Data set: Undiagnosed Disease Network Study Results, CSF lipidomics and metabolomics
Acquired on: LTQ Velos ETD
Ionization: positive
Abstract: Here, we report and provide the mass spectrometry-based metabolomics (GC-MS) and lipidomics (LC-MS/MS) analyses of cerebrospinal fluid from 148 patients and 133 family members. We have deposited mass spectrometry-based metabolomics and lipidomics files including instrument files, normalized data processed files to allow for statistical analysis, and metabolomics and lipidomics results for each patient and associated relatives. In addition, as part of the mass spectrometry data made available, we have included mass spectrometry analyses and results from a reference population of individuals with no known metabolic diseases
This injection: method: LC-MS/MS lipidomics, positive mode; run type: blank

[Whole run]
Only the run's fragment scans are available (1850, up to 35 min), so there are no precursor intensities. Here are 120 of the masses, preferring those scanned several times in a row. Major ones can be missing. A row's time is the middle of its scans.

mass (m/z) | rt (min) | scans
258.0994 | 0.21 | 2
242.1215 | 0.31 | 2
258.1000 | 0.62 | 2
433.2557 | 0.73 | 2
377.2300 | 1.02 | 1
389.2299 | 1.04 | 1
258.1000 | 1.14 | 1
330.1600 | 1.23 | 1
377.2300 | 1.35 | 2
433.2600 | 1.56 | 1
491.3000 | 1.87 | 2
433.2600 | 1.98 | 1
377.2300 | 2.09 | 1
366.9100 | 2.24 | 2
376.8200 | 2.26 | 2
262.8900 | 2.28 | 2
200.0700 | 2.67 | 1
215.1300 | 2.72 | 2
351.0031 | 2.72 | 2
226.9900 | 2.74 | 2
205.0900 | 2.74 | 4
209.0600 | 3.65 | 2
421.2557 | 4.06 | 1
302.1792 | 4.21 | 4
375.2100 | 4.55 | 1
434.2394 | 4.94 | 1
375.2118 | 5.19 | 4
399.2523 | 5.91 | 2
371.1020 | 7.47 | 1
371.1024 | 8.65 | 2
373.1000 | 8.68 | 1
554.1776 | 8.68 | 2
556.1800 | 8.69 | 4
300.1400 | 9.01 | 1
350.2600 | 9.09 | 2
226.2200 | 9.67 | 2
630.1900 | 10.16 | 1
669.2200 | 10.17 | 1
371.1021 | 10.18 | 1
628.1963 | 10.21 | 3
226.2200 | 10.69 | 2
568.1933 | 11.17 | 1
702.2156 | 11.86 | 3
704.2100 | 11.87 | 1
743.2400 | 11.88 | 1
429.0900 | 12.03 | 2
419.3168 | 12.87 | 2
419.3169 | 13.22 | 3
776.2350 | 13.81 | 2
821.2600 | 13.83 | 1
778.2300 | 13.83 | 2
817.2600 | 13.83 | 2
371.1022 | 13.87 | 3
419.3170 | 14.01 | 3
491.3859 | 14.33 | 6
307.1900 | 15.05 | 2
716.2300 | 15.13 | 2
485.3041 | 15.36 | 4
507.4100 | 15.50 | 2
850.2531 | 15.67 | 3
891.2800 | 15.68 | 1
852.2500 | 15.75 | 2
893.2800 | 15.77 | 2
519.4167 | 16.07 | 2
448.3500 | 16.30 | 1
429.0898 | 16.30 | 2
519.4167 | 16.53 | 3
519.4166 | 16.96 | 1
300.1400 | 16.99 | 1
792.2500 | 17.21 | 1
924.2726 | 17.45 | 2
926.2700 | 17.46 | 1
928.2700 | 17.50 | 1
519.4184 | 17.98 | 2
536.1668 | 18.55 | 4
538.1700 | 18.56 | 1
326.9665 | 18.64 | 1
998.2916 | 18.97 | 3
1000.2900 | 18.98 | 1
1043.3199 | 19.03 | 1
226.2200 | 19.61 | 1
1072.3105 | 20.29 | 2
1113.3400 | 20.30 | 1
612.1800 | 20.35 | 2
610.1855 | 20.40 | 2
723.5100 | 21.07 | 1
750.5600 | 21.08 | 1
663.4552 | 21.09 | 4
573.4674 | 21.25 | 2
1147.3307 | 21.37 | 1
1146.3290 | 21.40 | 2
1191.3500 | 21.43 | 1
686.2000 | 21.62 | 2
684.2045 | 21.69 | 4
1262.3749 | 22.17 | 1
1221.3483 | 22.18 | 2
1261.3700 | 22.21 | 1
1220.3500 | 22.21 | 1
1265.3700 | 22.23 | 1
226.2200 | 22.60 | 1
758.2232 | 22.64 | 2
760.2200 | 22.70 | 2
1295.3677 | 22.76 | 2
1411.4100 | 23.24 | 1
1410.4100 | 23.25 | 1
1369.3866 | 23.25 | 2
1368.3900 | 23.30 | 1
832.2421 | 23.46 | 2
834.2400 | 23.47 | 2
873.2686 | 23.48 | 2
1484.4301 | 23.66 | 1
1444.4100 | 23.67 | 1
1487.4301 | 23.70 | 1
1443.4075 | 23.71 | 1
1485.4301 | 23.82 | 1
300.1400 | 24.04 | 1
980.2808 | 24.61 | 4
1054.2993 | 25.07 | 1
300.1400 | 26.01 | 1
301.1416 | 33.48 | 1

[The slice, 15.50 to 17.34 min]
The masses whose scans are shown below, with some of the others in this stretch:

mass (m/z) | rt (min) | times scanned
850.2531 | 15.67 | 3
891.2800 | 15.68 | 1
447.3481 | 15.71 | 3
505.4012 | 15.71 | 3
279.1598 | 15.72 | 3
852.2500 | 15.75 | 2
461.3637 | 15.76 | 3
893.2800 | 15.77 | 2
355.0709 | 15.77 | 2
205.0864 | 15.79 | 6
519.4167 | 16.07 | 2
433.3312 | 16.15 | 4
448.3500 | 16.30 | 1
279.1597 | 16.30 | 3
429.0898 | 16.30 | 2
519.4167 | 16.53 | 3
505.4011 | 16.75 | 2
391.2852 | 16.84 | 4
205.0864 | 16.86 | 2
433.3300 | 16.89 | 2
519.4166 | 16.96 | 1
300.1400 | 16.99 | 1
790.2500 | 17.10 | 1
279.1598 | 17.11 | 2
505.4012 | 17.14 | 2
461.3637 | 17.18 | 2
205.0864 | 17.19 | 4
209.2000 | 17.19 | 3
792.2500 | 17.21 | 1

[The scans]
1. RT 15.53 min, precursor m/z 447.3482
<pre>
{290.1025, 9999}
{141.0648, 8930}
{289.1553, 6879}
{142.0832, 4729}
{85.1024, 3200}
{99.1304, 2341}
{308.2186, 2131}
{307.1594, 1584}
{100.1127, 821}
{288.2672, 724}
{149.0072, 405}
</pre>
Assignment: Ion formula probably C28H47O4+. A better scan would help confirm this. Much of the strong signal is not assigned to this ion.

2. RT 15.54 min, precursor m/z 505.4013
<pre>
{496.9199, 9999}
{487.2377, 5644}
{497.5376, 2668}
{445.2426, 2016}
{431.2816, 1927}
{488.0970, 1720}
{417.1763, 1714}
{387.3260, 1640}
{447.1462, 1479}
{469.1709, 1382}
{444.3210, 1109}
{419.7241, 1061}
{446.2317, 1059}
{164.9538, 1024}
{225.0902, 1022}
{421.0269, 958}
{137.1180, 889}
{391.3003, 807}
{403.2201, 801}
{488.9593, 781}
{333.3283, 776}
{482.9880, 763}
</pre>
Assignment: Ion formula probably C30H53N2O4+. A better scan would help confirm this. Much of the strong signal is not assigned to this ion.

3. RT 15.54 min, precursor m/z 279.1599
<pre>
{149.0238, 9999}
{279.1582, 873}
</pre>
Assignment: Ion C16H23O4+, likely [M+H]+ of C16H22O4; structure open. (p = 0.81). Class: Benzene and substituted derivatives.
Assigned peaks:
- 279.1582 = C16H23O4+ (precursor)
- 149.0238 = C8H5O3+
Possible structures for C16H22O4 [M+H]+ (probability):
- Diisobutyl phthalate, CC(C)COC(=O)c1ccccc1C(=O)OCC(C)C, p=0.26
- Octyl hydrogen phthalate, CCCCCCCCOC(=O)c1ccccc1C(=O)O, p=0.06
- Dibutyl phthalate, CCCCOC(=O)c1ccccc1C(=O)OCCCC, p=0.06
- something else, p=0.62

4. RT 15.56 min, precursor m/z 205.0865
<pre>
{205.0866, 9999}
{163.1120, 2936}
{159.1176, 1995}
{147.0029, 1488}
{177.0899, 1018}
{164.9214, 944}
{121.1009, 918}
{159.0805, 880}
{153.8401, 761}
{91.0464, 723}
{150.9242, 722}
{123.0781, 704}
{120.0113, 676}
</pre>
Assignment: Ion formula probably C12H13O3+. A better scan would help confirm this.

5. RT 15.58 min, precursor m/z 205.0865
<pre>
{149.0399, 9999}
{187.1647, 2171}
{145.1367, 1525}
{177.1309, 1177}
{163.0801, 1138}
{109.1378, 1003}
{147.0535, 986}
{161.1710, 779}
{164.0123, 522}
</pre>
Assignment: Ion formula probably C12H13O3+. A better scan would help confirm this.

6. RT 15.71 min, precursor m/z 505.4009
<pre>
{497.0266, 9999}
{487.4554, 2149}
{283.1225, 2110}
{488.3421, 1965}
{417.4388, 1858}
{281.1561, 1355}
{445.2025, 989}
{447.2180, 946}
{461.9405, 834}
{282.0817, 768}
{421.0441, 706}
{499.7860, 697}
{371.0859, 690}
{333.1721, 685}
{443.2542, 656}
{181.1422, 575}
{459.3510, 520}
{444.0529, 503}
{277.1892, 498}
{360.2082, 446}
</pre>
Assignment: Ion formula probably C30H53N2O4+. A better scan would help confirm this. Much of the strong signal is not assigned to this ion.

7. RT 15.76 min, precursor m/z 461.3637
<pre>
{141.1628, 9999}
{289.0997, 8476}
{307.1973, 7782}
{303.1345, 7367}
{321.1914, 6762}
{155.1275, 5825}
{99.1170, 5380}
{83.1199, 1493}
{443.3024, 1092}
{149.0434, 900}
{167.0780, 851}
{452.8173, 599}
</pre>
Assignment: Ion formula probably C29H49O4+. A better scan would help confirm this. Much of the strong signal is not assigned to this ion.

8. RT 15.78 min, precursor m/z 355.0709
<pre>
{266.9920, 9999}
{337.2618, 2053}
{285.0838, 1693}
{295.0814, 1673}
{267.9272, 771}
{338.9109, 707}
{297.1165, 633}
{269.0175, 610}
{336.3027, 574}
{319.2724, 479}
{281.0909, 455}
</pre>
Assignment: Likely siloxane background ion. A better scan would help confirm this. (p = 0.93)

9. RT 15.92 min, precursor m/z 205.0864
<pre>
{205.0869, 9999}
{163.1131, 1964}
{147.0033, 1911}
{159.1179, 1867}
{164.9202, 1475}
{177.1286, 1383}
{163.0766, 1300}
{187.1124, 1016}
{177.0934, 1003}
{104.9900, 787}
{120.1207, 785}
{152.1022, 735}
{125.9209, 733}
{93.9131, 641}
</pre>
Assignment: Ion formula probably C12H13O3+. A better scan would help confirm this.

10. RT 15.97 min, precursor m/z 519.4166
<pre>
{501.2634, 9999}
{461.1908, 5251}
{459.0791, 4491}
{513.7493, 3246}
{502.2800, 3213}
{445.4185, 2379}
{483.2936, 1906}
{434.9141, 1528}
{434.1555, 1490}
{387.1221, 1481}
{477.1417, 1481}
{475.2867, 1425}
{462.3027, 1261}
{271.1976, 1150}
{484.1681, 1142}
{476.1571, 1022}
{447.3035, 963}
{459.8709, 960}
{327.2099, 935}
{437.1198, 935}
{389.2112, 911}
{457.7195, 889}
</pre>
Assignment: Ion formula probably C31H55N2O4+. A better scan would help confirm this. Much of the strong signal is not assigned to this ion.

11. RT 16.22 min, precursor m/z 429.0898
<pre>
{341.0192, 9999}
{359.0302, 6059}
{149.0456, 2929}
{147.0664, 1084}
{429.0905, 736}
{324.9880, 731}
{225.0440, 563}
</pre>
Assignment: Likely siloxane background ion. (p = 0.95)

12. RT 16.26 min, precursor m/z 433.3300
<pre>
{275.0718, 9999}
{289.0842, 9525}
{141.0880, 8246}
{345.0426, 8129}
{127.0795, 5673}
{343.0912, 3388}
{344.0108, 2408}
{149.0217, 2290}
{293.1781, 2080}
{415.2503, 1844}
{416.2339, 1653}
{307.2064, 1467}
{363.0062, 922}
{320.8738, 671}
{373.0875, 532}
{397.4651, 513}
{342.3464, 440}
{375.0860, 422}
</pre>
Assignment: Ion formula probably C27H45O4+. A better scan would help confirm this. Much of the strong signal is not assigned to this ion.

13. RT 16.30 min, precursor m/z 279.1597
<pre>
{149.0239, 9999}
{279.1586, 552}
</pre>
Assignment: Ion C16H23O4+, likely [M+H]+ of C16H22O4; structure open. (p = 0.85).
Assigned peaks:
- 279.1586 = C16H23O4+ (precursor)
- 149.0239 = C8H5O3+
Possible structures for C16H22O4 [M+H]+ (probability):
- Dibutyl phthalate, CCCCOC(=O)c1ccccc1C(=O)OCCCC, p=0.26
- Octyl hydrogen phthalate, CCCCCCCCOC(=O)c1ccccc1C(=O)O, p=0.06
- Diisobutyl phthalate, CC(C)COC(=O)c1ccccc1C(=O)OCC(C)C, p=0.05
- something else, p=0.63

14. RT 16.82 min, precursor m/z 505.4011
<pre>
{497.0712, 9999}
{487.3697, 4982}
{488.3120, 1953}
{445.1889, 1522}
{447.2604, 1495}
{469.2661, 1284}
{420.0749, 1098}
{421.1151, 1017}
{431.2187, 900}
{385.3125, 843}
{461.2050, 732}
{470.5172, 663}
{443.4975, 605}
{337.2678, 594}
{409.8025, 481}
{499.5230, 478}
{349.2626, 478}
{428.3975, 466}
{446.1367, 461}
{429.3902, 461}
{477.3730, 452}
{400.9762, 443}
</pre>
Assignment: Ion formula probably C30H53N2O4+. A better scan would help confirm this. Much of the strong signal is not assigned to this ion.

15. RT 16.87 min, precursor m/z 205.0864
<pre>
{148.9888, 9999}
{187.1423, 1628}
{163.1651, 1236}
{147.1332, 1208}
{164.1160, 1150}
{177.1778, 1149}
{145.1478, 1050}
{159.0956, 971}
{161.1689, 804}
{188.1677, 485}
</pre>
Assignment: Ion formula probably C12H13O3+. A better scan would help confirm this. Much of the strong signal is not assigned to this ion.

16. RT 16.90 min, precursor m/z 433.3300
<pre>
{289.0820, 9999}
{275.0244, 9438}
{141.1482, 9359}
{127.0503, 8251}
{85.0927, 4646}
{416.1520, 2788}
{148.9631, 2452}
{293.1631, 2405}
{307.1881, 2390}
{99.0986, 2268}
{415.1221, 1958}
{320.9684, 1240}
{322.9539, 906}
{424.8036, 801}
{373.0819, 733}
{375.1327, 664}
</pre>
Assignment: Ion formula probably C27H45O4+. A better scan would help confirm this. Much of the strong signal is not assigned to this ion.

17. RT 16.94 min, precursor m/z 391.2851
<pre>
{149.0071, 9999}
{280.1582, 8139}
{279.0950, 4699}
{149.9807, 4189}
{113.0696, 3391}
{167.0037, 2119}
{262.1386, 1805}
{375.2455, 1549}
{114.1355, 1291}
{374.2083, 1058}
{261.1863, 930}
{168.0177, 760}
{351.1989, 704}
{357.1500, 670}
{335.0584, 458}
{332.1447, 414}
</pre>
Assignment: Ion formula probably C24H39O4+. A better scan would help confirm this. Much of the strong signal is not assigned to this ion.

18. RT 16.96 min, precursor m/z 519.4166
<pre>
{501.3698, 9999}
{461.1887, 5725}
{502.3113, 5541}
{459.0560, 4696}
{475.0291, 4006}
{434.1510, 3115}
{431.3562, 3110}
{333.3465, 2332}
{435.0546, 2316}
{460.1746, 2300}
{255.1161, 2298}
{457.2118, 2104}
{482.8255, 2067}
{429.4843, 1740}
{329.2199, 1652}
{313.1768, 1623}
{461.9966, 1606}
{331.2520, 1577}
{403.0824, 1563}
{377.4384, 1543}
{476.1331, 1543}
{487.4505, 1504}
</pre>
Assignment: Ion formula probably C31H55N2O4+. A better scan would help confirm this.

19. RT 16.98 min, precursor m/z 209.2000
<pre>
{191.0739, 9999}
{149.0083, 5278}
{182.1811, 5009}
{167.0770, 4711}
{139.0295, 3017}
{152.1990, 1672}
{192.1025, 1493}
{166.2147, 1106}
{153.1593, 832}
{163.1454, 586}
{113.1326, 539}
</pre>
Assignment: Ion formula probably C13H25N2+. A better scan would help confirm this. Much of the strong signal is not assigned to this ion.

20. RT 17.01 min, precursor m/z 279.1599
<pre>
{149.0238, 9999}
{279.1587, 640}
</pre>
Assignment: Ion C16H23O4+, likely [M+H]+ of C16H22O4; structure open. (p = 0.83). Class: Benzene and substituted derivatives.
Assigned peaks:
- 279.1587 = C16H23O4+ (precursor)
- 149.0238 = C8H5O3+
Possible structures for C16H22O4 [M+H]+ (probability):
- Diisobutyl phthalate, CC(C)COC(=O)c1ccccc1C(=O)OCC(C)C, p=0.26
- Octyl hydrogen phthalate, CCCCCCCCOC(=O)c1ccccc1C(=O)O, p=0.06
- Dibutyl phthalate, CCCCOC(=O)c1ccccc1C(=O)OCCCC, p=0.06
- something else, p=0.62

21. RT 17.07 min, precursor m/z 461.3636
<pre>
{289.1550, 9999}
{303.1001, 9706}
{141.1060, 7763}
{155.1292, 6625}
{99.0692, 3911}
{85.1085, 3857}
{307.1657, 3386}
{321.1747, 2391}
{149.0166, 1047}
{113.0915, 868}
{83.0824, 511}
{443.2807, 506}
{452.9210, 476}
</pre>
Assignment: Ion formula probably C29H49O4+. A better scan would help confirm this. Much of the strong signal is not assigned to this ion.

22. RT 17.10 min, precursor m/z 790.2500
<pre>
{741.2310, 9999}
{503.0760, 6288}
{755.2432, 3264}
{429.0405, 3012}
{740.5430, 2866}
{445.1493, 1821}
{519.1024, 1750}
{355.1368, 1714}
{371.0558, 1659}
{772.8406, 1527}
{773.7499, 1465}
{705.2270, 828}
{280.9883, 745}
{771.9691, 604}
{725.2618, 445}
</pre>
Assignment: Likely siloxane background ion. A better scan would help confirm this. (p = 0.93)

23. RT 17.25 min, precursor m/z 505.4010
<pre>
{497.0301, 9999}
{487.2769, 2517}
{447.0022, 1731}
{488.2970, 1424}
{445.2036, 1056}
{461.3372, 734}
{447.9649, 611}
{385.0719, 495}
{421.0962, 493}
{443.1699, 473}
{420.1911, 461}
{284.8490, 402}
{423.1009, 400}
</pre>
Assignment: Ion formula probably C30H53N2O4+. A better scan would help confirm this. Much of the strong signal is not assigned to this ion.

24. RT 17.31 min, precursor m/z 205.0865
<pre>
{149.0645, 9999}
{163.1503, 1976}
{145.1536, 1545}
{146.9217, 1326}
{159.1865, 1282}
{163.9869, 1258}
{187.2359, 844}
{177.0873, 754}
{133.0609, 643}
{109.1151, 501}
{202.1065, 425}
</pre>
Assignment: Ion formula probably C12H13O3+. A better scan would help confirm this. Much of the strong signal is not assigned to this ion.

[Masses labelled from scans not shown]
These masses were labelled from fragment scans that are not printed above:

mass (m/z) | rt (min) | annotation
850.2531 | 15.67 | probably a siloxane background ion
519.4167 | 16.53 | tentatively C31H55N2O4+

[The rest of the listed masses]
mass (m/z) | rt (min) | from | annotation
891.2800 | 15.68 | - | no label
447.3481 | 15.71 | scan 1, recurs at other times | tentatively C28H47O4+ (the spectrum may be mixed) (perhaps background, or a peak's tail)
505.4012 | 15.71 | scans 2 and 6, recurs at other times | tentatively C30H53N2O4+ (the spectrum may be mixed) (perhaps background, or a peak's tail)
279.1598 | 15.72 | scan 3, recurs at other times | probably C16H22O4 [M+H]+ (perhaps background, or a peak's tail)
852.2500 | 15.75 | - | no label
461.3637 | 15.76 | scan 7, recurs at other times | tentatively C29H49O4+ (the spectrum may be mixed) (perhaps background, or a peak's tail)
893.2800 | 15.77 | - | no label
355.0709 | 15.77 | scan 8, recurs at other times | probably a siloxane background ion (perhaps background, or a peak's tail)
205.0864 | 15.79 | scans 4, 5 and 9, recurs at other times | tentatively C12H13O3+ (perhaps background, or a peak's tail)
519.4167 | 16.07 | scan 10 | tentatively C31H55N2O4+ (the spectrum may be mixed)
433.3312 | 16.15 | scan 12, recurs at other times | tentatively C27H45O4+ (the spectrum may be mixed) (perhaps background, or a peak's tail)
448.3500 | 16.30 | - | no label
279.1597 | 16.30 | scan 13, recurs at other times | probably C16H22O4 [M+H]+ (perhaps background, or a peak's tail)
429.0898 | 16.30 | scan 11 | probably a siloxane background ion
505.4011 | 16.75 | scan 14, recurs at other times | tentatively C30H53N2O4+ (the spectrum may be mixed) (perhaps background, or a peak's tail)
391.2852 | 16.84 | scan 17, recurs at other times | tentatively C24H39O4+ (the spectrum may be mixed) (perhaps background, or a peak's tail)
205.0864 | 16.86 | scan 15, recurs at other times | tentatively C12H13O3+ (the spectrum may be mixed) (perhaps background, or a peak's tail)
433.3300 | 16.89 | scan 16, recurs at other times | tentatively C27H45O4+ (the spectrum may be mixed) (perhaps background, or a peak's tail)
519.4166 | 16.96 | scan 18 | tentatively C31H55N2O4+
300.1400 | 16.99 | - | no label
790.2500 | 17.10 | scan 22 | probably a siloxane background ion
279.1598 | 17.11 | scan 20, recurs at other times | probably C16H22O4 [M+H]+ (perhaps background, or a peak's tail)
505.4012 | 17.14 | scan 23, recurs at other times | tentatively C30H53N2O4+ (the spectrum may be mixed) (perhaps background, or a peak's tail)
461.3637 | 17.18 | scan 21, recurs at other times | tentatively C29H49O4+ (the spectrum may be mixed) (perhaps background, or a peak's tail)
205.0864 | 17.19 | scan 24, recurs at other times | tentatively C12H13O3+ (the spectrum may be mixed) (perhaps background, or a peak's tail)
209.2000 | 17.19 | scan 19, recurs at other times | tentatively C13H25N2+ (the spectrum may be mixed) (perhaps background, or a peak's tail)
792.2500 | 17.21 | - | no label